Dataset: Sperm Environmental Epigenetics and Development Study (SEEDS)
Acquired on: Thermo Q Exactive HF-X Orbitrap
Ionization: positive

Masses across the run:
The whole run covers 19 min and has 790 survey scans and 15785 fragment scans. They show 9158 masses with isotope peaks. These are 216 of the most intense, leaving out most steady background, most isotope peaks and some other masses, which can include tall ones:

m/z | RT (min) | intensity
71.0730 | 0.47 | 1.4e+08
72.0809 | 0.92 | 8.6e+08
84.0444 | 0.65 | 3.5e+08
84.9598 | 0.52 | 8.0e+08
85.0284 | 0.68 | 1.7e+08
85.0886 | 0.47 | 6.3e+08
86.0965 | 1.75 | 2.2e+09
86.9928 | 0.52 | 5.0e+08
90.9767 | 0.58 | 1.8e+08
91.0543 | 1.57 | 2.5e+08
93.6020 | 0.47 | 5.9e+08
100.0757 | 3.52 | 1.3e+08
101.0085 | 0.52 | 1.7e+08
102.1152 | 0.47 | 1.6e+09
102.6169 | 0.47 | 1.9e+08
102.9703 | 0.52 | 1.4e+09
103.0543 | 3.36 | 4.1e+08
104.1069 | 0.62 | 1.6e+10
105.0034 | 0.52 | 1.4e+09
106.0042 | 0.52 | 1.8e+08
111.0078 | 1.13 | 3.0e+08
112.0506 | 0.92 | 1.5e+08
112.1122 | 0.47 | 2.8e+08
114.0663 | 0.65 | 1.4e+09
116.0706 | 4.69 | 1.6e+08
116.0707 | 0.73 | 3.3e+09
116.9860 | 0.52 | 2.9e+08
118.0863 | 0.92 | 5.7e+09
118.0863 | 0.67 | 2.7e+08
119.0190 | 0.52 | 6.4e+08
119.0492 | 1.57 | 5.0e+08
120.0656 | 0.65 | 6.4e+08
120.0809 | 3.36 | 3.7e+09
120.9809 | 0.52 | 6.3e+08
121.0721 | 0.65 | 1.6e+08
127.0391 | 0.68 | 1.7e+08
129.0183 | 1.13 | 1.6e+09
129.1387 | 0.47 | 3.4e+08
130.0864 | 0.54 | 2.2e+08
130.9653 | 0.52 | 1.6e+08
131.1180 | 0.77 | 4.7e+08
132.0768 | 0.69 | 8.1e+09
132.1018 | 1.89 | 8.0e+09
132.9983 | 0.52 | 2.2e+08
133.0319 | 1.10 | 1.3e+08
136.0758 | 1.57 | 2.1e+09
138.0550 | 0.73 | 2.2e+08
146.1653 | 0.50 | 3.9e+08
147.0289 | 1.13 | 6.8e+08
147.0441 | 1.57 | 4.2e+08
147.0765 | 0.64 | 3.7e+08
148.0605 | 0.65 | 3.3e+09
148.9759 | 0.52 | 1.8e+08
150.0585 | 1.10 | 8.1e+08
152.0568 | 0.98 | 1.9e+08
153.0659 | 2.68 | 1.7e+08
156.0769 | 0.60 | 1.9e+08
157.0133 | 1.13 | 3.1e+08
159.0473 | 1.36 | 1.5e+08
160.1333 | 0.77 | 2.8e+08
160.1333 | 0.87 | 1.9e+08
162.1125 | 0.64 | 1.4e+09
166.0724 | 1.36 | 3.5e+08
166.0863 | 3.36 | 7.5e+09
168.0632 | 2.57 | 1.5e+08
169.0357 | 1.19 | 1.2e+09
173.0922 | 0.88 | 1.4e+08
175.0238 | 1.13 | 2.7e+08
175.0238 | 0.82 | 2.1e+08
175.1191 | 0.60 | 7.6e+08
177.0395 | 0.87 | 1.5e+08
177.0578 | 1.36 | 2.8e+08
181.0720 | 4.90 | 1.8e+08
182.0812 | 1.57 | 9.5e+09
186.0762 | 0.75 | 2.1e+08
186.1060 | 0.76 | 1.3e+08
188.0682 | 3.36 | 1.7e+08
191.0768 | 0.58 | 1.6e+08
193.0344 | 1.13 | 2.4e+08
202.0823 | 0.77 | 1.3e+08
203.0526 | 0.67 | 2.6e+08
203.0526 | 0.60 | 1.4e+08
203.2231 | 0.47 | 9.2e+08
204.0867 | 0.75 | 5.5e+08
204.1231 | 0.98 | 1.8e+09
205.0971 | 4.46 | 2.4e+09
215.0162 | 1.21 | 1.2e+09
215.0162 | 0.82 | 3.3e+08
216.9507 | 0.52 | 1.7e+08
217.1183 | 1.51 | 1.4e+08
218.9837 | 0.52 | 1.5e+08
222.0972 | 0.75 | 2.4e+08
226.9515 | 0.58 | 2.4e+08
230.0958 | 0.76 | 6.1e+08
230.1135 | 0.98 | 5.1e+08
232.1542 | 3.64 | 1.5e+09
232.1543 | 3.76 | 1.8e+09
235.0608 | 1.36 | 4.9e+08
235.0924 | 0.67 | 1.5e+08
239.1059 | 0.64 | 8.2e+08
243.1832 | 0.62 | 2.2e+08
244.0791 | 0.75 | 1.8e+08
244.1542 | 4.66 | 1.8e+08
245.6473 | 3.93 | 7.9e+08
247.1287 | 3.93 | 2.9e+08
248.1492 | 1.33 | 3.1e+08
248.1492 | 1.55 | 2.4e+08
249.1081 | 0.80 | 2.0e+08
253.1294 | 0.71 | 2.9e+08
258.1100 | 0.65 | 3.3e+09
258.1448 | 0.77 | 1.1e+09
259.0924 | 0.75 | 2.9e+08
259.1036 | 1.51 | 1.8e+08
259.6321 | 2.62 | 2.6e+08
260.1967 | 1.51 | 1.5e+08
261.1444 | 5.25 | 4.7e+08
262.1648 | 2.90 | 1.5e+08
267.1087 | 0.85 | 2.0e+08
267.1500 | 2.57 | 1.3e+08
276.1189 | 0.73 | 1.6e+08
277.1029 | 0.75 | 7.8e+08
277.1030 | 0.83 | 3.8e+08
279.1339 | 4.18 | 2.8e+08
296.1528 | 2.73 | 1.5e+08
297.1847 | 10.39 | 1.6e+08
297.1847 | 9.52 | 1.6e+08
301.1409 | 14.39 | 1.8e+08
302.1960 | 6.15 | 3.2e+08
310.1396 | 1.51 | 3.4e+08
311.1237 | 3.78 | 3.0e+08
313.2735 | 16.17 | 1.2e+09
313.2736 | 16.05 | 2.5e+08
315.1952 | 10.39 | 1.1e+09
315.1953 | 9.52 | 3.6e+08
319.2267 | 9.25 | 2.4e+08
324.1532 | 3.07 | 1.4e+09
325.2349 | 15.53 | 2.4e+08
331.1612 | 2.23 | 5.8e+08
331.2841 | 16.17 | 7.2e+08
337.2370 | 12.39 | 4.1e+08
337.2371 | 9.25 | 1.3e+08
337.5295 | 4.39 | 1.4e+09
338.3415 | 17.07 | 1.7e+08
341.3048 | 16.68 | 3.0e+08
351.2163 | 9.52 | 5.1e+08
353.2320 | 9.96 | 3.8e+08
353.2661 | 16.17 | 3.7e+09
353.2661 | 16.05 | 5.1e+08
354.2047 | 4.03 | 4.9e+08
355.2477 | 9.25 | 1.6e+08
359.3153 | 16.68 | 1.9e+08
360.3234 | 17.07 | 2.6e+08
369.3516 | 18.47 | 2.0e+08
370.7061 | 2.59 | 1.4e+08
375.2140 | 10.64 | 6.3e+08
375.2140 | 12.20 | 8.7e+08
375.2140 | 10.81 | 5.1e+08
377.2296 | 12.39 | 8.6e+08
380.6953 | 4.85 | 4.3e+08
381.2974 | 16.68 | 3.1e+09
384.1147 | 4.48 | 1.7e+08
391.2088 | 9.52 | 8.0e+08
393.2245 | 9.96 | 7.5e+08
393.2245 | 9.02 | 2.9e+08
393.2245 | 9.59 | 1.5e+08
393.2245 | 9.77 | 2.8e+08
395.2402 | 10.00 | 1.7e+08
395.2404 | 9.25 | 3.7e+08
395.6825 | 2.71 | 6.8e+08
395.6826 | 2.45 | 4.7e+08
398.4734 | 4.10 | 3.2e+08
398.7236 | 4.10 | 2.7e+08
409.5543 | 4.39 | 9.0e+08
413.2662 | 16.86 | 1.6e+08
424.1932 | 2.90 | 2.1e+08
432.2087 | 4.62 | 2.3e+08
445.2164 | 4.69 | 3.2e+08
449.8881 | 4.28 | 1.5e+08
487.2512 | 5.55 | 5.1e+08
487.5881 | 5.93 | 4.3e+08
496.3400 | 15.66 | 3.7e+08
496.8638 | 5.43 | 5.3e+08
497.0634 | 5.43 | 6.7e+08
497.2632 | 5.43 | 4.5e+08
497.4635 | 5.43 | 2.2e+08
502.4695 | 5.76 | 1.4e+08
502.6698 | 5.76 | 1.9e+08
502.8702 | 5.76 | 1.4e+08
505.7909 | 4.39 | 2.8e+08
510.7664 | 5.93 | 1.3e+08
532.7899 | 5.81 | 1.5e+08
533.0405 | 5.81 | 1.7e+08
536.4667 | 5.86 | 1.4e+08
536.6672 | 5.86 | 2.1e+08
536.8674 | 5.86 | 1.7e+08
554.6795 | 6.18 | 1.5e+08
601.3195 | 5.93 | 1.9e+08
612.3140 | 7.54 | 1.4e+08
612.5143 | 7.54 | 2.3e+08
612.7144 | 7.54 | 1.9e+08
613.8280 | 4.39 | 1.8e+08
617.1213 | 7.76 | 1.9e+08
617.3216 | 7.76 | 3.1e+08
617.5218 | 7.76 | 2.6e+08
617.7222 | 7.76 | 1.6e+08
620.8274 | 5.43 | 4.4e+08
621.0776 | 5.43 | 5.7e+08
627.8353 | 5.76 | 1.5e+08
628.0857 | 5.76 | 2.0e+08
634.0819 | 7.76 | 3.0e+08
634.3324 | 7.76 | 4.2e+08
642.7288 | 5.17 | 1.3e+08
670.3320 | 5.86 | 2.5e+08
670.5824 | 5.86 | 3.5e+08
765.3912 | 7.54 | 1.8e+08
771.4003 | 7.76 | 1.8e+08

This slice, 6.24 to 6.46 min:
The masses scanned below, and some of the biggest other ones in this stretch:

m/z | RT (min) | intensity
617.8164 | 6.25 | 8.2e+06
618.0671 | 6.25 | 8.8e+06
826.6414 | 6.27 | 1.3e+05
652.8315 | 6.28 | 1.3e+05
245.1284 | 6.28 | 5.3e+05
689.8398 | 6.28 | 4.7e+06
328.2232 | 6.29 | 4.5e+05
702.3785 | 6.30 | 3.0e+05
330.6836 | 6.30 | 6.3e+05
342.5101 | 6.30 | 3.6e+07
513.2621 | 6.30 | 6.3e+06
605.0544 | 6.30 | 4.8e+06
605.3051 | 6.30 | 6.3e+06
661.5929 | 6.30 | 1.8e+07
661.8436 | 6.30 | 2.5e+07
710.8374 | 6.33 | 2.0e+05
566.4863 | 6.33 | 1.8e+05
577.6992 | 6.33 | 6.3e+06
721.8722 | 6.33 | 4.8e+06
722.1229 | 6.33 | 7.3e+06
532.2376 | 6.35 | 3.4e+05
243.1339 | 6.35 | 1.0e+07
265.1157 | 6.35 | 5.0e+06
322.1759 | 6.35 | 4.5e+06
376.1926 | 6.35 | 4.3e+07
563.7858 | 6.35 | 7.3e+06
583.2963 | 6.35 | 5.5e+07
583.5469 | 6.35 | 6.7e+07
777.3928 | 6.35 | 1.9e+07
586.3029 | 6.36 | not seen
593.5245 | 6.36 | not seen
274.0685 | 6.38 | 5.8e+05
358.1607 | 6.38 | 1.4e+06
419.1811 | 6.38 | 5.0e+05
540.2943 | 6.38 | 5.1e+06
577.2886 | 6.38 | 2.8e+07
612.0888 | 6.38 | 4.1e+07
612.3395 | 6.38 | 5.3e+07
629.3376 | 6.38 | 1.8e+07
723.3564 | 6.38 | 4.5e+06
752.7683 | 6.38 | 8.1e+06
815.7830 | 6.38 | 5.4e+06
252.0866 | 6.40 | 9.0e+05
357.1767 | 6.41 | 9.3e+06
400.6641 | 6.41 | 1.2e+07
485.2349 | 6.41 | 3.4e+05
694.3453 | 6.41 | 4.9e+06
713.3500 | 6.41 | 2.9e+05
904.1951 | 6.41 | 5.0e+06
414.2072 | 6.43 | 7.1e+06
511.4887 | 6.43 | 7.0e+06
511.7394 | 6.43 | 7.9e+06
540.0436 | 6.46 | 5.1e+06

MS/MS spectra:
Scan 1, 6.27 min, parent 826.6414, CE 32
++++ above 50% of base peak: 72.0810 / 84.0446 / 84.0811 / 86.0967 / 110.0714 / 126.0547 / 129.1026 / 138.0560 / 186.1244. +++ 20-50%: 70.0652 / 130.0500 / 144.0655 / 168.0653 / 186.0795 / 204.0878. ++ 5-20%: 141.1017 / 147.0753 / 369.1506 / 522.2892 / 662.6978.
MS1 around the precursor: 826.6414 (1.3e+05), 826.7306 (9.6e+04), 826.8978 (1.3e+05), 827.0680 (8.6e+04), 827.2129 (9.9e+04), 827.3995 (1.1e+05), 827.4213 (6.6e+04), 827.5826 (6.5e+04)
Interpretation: By mass alone: 168.0653 C8H10NO3+, 144.0655 C6H10NO3+, 130.0500 C5H8NO3+, 129.1026 C6H13N2O+, 126.0547 C6H8NO2+, 110.0714 C5H8N3+, 86.0967 C5H12N+, 84.0811 C5H10N+, 84.0446 C4H6NO+, 72.0810 C4H10N+, 70.0652 C4H8N+. Commonly read as 110.0714 (histidine immonium), 86.0967 (leucine or isoleucine immonium), 84.0811 (lysine or pipecolate immonium), though other structures fit. The spectrum may be mixed.

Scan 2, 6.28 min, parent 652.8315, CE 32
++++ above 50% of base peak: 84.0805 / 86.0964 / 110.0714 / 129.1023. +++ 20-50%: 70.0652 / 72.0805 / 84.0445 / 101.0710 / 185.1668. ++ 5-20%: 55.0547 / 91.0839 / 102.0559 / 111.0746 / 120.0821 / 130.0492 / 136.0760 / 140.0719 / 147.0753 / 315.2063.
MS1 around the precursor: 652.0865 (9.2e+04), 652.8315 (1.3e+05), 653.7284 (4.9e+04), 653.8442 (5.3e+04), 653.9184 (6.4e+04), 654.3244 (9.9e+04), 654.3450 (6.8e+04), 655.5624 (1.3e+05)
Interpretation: By mass alone: 136.0760 C8H10NO+, 129.1023 C6H13N2O+, 110.0714 C5H8N3+, 101.0710 C4H9N2O+, 86.0964 C5H12N+, 84.0805 C5H10N+, 84.0445 C4H6NO+, 72.0805 C4H10N+, 70.0652 C4H8N+, 55.0547 C4H7+. Commonly read as 136.0760 (tyrosine immonium), 110.0714 (histidine immonium), 86.0964 (leucine or isoleucine immonium), though other structures fit.

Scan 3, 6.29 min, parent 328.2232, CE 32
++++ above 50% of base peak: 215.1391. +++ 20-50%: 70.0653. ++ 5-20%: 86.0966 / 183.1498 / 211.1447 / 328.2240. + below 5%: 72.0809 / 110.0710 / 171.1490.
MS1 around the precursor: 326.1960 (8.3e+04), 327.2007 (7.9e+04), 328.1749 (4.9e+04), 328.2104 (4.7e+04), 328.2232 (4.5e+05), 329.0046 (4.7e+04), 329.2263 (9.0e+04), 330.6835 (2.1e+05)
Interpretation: C16H30N3O4+; most likely C16H29N3O4 as [M+H]+. No structure assigned.
Structure candidates for C16H29N3O4 [M+H]+, most likely first: Ile-Pro-Val, CCC(C)C(N)C(=O)N1CCCC1C(=O)NC(C(=O)O)C(C)C 28%; Leu-Pro-Val, CC(C)CC(N)C(=O)N1CCCC1C(=O)NC(C(=O)O)C(C)C 10%; CCC(C)C(NC(=O)C1CCCN1C(=O)C(N)C(C)C)C(=O)O 3%; none of these 59%
Peak formulas, by exact mass: 70.0653 C4H8N+; 72.0809 C4H10N+; 86.0966 C5H12N+; 183.1498 C10H19N2O+ (C6H11NO3 lost); 211.1447 C11H19N2O2+ (C5H11NO2 lost); 215.1391 C10H19N2O3+ (C6H11NO lost); 328.2240 C16H30N3O4+ precursor

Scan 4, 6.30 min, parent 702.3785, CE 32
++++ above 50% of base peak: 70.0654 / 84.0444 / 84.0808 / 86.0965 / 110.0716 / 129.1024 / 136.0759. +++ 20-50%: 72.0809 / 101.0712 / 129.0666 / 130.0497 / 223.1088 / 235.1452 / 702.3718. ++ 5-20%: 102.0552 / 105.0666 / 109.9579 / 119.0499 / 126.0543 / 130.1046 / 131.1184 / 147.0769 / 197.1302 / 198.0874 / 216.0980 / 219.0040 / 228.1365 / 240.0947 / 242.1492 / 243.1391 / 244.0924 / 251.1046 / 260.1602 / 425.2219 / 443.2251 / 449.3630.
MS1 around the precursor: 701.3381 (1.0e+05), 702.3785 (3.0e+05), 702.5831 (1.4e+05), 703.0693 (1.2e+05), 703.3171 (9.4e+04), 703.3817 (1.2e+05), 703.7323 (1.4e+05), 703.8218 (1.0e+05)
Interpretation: C29H52N9O11+; most likely C29H51N9O11 as [M+H]+. No structure assigned. This scan alone may not settle the call. The spectrum may be mixed.
Peak formulas, by exact mass: 70.0654 C4H8N+; 72.0809 C4H10N+; 84.0444 C4H6NO+; 84.0808 C5H10N+; 86.0965 C5H12N+; 101.0712 C4H9N2O+; 102.0552 C4H8NO2+; 105.0666 C3H9N2O2+; 110.0716 C5H8N3+; 119.0499 C8H7O+; 126.0543 C6H8NO2+; 129.0666 C5H9N2O2+; 129.1024 C6H13N2O+; 130.0497 C5H8NO3+; 131.1184 C6H15N2O+; 136.0759 C8H10NO+; 147.0769 C5H11N2O3+; 198.0874 C8H12N3O3+; 216.0980 C8H14N3O4+; 223.1088 C11H15N2O3+; 235.1452 C13H19N2O2+; 243.1391 C16H19O2+; 244.0924 C9H14N3O5+; 251.1046 C13H11N6+; 260.1602 C11H22N3O4+; 702.3718 C29H52N9O11+ precursor

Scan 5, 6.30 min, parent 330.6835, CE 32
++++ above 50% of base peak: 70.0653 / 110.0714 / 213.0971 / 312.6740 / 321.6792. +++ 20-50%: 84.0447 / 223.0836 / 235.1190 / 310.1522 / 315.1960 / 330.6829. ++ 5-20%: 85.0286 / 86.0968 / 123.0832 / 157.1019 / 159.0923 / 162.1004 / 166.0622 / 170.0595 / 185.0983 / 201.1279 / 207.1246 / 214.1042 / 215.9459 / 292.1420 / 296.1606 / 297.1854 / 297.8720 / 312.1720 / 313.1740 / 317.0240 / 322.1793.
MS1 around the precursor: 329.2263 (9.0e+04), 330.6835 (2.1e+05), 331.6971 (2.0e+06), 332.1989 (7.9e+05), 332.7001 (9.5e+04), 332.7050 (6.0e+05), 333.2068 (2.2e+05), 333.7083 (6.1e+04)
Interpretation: Losses from the precursor: H2O to 312.6740. By mass alone: 110.0714 C5H8N3+, 86.0968 C5H12N+, 85.0286 C4H5O2+, 84.0447 C4H6NO+, 70.0653 C4H8N+. Commonly read as 110.0714 (histidine immonium), 84.0447 (glutamate or glutamine fragment), 70.0653 (proline immonium), though other structures fit.

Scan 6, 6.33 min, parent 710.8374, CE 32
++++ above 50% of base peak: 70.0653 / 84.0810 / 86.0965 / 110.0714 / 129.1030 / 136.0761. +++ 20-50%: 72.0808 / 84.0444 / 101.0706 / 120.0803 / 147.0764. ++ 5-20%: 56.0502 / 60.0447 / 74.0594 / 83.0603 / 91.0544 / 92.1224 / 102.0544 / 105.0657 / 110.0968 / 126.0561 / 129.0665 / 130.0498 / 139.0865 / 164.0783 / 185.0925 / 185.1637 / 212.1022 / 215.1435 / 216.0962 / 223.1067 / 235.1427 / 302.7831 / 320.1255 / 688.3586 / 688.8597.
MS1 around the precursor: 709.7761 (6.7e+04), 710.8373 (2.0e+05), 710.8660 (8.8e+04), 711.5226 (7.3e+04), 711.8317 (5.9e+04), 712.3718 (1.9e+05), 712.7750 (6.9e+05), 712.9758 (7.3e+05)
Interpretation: By mass alone: 147.0764 C5H11N2O3+, 139.0865 C7H11N2O+, 136.0761 C8H10NO+, 130.0498 C5H8NO3+, 129.0665 C5H9N2O2+, 120.0803 C8H10N+, 110.0968 C7H12N+, 110.0714 C5H8N3+, 105.0657 C3H9N2O2+, 101.0706 C4H9N2O+, 91.0544 C7H7+, 86.0965 C5H12N+, 84.0810 C5H10N+, 84.0444 C4H6NO+, 83.0603 C4H7N2+, 72.0808 C4H10N+, 70.0653 C4H8N+, 60.0447 C2H6NO+. Commonly read as 136.0761 (tyrosine immonium), 120.0803 (phenylalanine immonium), 110.0714 (histidine immonium), though other structures fit.

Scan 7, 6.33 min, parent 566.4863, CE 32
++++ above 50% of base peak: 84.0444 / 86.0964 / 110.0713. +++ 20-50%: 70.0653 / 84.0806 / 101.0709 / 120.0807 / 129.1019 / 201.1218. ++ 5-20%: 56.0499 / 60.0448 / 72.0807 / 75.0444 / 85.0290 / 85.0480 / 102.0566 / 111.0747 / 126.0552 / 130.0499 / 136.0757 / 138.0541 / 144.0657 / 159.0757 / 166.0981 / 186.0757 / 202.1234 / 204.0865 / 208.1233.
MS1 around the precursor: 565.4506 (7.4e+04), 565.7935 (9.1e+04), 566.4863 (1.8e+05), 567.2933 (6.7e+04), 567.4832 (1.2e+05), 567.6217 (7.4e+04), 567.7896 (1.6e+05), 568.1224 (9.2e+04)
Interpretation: By mass alone: 144.0657 C6H10NO3+, 136.0757 C8H10NO+, 130.0499 C5H8NO3+, 129.1019 C6H13N2O+, 126.0552 C6H8NO2+, 120.0807 C8H10N+, 110.0713 C5H8N3+, 101.0709 C4H9N2O+, 86.0964 C5H12N+, 85.0290 C4H5O2+, 84.0806 C5H10N+, 84.0444 C4H6NO+, 75.0444 C3H7O2+, 72.0807 C4H10N+, 70.0653 C4H8N+, 60.0448 C2H6NO+, 56.0499 C3H6N+. Commonly read as 120.0807 (phenylalanine immonium), 110.0713 (histidine immonium), 86.0964 (leucine or isoleucine immonium), though other structures fit.

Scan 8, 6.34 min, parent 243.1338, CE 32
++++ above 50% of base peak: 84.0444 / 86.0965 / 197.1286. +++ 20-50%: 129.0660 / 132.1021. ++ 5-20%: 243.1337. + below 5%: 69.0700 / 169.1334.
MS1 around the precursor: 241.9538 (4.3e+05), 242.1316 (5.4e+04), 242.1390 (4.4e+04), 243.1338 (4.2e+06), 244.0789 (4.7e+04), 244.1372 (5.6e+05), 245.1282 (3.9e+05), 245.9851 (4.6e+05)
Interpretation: The ion is C11H19N2O4+. Likely class: Carboxylic acids and derivatives. Possibly formed in the source.
Peak formulas, by exact mass: 84.0444 C4H6NO+ (C7H13NO3 lost); 86.0965 C5H12N+ (C6H7NO4 lost); 129.0660 C5H9N2O2+ (C6H10O2 lost); 132.1021 C6H14NO2+ (C5H5NO2 lost); 197.1286 C10H17N2O2+ (CH2O2 lost); 243.1337 C11H19N2O4+ precursor

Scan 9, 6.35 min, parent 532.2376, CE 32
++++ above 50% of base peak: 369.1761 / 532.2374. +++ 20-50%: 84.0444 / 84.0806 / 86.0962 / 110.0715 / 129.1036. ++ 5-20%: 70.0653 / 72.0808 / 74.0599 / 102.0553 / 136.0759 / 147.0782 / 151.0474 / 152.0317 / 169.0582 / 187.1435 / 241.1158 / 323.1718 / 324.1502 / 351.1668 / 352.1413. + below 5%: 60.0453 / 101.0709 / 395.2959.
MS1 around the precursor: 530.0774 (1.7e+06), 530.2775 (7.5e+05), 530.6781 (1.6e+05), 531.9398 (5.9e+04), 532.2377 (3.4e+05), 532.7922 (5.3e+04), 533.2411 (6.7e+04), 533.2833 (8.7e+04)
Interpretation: C23H35N5NaO8+; most likely C23H35N5O8 as [M+Na]+. No structure assigned. Likely class: Polypeptides. This ion alone may not settle the call.
Peak formulas, by exact mass: 60.0453 C2H6NO+; 70.0653 C4H8N+; 72.0808 C4H10N+; 74.0599 C3H8NO+; 84.0444 C4H6NO+; 84.0806 C5H10N+; 86.0962 C5H12N+; 101.0709 C4H9N2O+; 102.0553 C4H8NO2+; 110.0715 C5H8N3+; 136.0759 C8H10NO+; 147.0782 C8H12NaO+; 151.0474 C5H8N2NaO2+; 152.0317 C5H7NNaO3+; 169.0582 C5H10N2NaO3+; 187.1435 C9H19N2O2+; 241.1158 C9H18N2NaO4+; 323.1718 C15H23N4O4+; 324.1502 C8H23N5NaO7+; 351.1668 C16H23N4O5+ (C7H12NNaO3 lost); 532.2374 C23H35N5NaO8+ precursor

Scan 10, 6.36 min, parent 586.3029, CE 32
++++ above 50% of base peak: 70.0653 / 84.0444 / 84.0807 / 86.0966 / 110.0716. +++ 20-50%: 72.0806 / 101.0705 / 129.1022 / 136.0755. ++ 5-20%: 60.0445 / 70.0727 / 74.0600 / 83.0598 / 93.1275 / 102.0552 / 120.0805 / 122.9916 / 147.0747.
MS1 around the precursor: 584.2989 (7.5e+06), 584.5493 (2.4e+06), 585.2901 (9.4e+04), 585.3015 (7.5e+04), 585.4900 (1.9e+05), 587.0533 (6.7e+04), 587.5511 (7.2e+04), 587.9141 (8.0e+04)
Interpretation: Candidate ion formulas, none certain: C33H40N5O5+, score 0.12. By mass alone: 136.0755 C8H10NO+, 129.1022 C6H13N2O+, 120.0805 C8H10N+, 110.0716 C5H8N3+, 102.0552 C4H8NO2+, 101.0705 C4H9N2O+, 86.0966 C5H12N+, 84.0807 C5H10N+, 84.0444 C4H6NO+, 74.0600 C3H8NO+, 72.0806 C4H10N+, 70.0653 C4H8N+, 60.0445 C2H6NO+. Commonly read as 136.0755 (tyrosine immonium), 120.0805 (phenylalanine immonium), 110.0716 (histidine immonium), though other structures fit.

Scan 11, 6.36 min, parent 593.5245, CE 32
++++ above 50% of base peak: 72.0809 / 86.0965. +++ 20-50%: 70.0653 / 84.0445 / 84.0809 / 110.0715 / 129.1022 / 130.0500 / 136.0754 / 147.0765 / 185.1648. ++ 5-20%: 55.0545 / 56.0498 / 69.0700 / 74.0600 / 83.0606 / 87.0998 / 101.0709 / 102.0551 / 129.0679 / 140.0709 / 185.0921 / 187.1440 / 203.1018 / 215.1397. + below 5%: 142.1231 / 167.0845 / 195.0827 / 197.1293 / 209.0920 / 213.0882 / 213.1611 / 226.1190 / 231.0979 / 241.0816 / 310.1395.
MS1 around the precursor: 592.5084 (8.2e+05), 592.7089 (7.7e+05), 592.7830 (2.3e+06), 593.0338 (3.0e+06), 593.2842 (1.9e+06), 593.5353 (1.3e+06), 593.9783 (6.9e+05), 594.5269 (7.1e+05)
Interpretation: Candidate ion formulas, none certain: C36H69N2O4+, score 0.61. If C36H69N2O4+: fragment formulas: 215.1397 C10H19N2O3+, 203.1018 C8H15N2O4+, 197.1293 C10H17N2O2+, 187.1440 C9H19N2O2+, 185.1648 C10H21N2O+, 185.0921 C8H13N2O3+, 147.0765 C5H11N2O3+, 140.0709 C7H10NO2+, 136.0754 C8H10NO+, 130.0500 C5H8NO3+, 129.1022 C6H13N2O+, 102.0551 C4H8NO2+, 101.0709 C4H9N2O+, 86.0965 C5H12N+, 84.0809 C5H10N+, 84.0445 C4H6NO+, 83.0606 C4H7N2+, 74.0600 C3H8NO+, 72.0809 C4H10N+, 70.0653 C4H8N+, 69.0700 C5H9+, 56.0498 C3H6N+, 55.0545 C4H7+.

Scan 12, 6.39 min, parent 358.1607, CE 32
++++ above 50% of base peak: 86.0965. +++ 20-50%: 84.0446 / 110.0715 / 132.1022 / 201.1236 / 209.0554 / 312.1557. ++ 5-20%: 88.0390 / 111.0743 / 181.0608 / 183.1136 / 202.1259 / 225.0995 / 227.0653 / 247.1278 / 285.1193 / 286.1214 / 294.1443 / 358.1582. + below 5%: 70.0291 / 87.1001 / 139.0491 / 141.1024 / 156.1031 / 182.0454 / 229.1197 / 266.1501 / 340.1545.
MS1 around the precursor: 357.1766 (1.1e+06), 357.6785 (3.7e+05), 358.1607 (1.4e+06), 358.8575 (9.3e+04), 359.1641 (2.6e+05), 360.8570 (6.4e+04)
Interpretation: C15H24N3O7+; most likely C15H23N3O7 as [M+H]+. No structure assigned.
Peak formulas, by exact mass: 70.0291 C3H4NO+; 84.0446 C4H6NO+; 86.0965 C5H12N+; 88.0390 C3H6NO2+; 110.0715 C5H8N3+; 132.1022 C6H14NO2+; 141.1024 C7H13N2O+; 181.0608 C8H9N2O3+ (C7H15NO4 lost); 182.0454 C8H8NO4+ (C7H16N2O3 lost); 183.1136 C9H15N2O2+ (C6H9NO5 lost); 201.1236 C9H17N2O3+ (C6H7NO4 lost); 209.0554 C9H9N2O4+ (C6H15NO3 lost); 266.1501 C13H20N3O3+ (C2H4O4 lost); 294.1443 C14H20N3O4+ (CH2O2 + H2O lost); 312.1557 C14H22N3O5+ (CH2O2 lost); 358.1582 C15H24N3O7+ precursor

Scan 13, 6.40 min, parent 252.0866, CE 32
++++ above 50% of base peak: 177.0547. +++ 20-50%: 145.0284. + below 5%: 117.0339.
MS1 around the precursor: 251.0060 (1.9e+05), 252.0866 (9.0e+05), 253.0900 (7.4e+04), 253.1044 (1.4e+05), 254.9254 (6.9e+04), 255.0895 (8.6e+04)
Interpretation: The ion is C12H14NO5+.
Peak formulas, by exact mass: 145.0284 C9H5O2+ (C3H9NO3 lost); 177.0547 C10H9O3+ (C2H5NO2 lost)

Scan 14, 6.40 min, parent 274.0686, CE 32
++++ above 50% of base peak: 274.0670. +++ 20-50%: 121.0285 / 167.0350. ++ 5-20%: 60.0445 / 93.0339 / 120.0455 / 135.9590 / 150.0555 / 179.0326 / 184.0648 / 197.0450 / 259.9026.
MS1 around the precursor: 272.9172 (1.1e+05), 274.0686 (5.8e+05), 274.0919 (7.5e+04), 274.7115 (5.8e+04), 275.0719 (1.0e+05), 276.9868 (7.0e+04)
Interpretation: By mass alone: 93.0339 C6H5O+, 60.0445 C2H6NO+.

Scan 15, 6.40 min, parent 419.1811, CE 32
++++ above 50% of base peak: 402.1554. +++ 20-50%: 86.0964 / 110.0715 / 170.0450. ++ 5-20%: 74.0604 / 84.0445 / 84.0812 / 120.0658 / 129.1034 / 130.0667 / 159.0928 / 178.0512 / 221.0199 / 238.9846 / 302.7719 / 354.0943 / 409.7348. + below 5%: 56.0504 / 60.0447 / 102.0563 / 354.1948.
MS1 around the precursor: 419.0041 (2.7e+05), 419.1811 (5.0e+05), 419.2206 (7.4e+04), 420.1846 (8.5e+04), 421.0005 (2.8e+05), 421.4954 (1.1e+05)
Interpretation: Losses from the precursor: NH3 to 402.1554. By mass alone: 170.0450 C7H8NO4+, 120.0658 C4H10NO3+, 110.0715 C5H8N3+, 86.0964 C5H12N+, 84.0812 C5H10N+, 84.0445 C4H6NO+, 74.0604 C3H8NO+. Commonly read as 110.0715 (histidine immonium), 86.0964 (leucine or isoleucine immonium), though other structures fit.

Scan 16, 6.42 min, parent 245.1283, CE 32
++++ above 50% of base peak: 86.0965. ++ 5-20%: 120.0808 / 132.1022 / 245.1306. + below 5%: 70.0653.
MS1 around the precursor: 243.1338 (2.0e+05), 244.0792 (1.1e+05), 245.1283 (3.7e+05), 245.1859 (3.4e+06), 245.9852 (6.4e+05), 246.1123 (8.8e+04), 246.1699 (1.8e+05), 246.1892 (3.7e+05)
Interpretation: Tentatively cyclo(L-Phe-D-Pro), O=C1NC(Cc2ccccc2)C(=O)N2CCCC12 or a related isomer (C14H16N2O2, [M+H]+). The spectrum may be mixed.
Peak formulas, by exact mass: 70.0653 C4H8N+ (C10H9NO2 lost); 86.0965 C5H12N+ (C9H5NO2 lost); 120.0808 C8H10N+ (C6H7NO2 lost); 245.1306 C14H17N2O2+ precursor

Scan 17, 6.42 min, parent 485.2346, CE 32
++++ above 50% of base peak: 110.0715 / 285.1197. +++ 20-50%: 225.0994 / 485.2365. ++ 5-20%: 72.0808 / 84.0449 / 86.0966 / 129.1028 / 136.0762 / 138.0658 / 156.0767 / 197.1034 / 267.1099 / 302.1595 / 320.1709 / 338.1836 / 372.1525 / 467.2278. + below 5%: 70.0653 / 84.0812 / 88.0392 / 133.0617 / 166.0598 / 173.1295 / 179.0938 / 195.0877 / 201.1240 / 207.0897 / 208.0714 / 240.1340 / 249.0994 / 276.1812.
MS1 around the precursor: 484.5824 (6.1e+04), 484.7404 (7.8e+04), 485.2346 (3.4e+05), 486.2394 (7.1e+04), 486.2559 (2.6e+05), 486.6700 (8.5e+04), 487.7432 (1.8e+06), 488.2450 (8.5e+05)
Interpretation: C20H33N6O8+; most likely C20H32N6O8 as [M+H]+. No structure assigned. Likely class: Polypeptides.
Structure candidates for C20H32N6O8 [M+H]+, most likely first: CCC(C)C(N)C(=O)NC(CO)C(=O)NC(Cc1cnc[nH]1)C(=O)NC(CCC(=O)O)C(=O)O (in silico) 7%; CC(C)CC(N)C(=O)NC(CO)C(=O)NC(Cc1cnc[nH]1)C(=O)NC(CCC(=O)O)C(=O)O (in silico) 3%; none of these 90%
Peak formulas, by exact mass: 70.0653 C4H8N+; 72.0808 C4H10N+; 84.0449 C4H6NO+; 84.0812 C5H10N+; 86.0966 C5H12N+; 110.0715 C5H8N3+; 129.1028 C6H13N2O+; 133.0617 C4H9N2O3+; 136.0762 C8H10NO+; 138.0658 C6H8N3O+; 156.0767 C6H10N3O2+; 179.0938 C8H11N4O+; 195.0877 C8H11N4O2+; 197.1034 C8H13N4O2+; 267.1099 C11H15N4O4+; 285.1197 C11H17N4O5+; 302.1595 C14H24NO6+ (C6H9N5O2 lost); 372.1525 C14H22N5O7+ (C6H11NO lost); 485.2365 C20H33N6O8+ precursor

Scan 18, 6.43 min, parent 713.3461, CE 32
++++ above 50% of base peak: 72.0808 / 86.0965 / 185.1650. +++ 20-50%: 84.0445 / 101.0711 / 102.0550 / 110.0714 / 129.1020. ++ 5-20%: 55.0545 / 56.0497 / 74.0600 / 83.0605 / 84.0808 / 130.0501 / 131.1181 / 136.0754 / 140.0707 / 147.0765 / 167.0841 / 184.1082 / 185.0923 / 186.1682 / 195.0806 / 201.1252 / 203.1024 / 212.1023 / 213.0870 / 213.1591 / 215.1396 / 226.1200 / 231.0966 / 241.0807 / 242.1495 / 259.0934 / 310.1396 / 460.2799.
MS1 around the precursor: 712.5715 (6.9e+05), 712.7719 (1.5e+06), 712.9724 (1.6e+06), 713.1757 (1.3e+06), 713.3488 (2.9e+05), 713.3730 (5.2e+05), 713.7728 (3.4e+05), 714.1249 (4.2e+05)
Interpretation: By mass alone: 147.0765 C5H11N2O3+, 140.0707 C7H10NO2+, 136.0754 C8H10NO+, 131.1181 C6H15N2O+, 130.0501 C5H8NO3+, 129.1020 C6H13N2O+, 110.0714 C5H8N3+, 102.0550 C4H8NO2+, 101.0711 C4H9N2O+, 86.0965 C5H12N+, 84.0808 C5H10N+, 84.0445 C4H6NO+, 83.0605 C4H7N2+, 74.0600 C3H8NO+, 72.0808 C4H10N+, 56.0497 C3H6N+, 55.0545 C4H7+. Commonly read as 136.0754 (tyrosine immonium), 110.0714 (histidine immonium), 86.0965 (leucine or isoleucine immonium), though other structures fit. The spectrum may be mixed.

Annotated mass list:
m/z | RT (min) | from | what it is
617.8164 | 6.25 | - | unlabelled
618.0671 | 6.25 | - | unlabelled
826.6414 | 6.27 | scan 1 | unlabelled
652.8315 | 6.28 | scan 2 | unlabelled
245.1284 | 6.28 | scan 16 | tentatively cyclo(L-Phe-D-Pro) or an isomer, C14H16N2O2 [M+H]+ (the spectrum may be mixed)
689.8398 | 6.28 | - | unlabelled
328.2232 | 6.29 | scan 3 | probably C16H29N3O4 [M+H]+
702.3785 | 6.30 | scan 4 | probably C29H51N9O11 [M+H]+ (the spectrum may be mixed)
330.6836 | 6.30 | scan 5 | unlabelled
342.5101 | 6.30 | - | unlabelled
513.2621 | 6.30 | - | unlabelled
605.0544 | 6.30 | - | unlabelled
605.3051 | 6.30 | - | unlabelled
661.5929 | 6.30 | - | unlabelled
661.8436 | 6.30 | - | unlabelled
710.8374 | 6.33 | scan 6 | unlabelled
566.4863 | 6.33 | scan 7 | unlabelled
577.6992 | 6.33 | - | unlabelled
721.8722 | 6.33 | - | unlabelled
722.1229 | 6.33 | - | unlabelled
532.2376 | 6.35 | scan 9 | probably C23H35N5O8 [M+Na]+
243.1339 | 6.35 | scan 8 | C11H19N2O4+
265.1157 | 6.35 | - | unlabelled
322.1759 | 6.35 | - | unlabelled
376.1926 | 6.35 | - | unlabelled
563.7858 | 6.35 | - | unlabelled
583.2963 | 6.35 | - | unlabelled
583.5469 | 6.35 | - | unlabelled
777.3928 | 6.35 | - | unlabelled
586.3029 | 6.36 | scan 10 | unlabelled
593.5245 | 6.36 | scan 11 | unlabelled
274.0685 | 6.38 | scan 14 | unlabelled
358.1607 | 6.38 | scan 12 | probably C15H23N3O7 [M+H]+
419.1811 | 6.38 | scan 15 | unlabelled
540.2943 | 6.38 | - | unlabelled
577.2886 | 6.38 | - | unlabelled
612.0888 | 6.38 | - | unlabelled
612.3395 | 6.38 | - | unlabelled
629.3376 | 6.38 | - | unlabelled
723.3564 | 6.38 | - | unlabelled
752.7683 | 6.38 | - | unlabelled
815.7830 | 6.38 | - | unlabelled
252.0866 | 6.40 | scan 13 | C12H14NO5+
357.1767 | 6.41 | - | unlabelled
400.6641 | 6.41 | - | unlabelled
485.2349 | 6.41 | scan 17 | probably C20H32N6O8 [M+H]+
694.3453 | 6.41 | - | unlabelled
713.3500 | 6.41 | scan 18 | unlabelled
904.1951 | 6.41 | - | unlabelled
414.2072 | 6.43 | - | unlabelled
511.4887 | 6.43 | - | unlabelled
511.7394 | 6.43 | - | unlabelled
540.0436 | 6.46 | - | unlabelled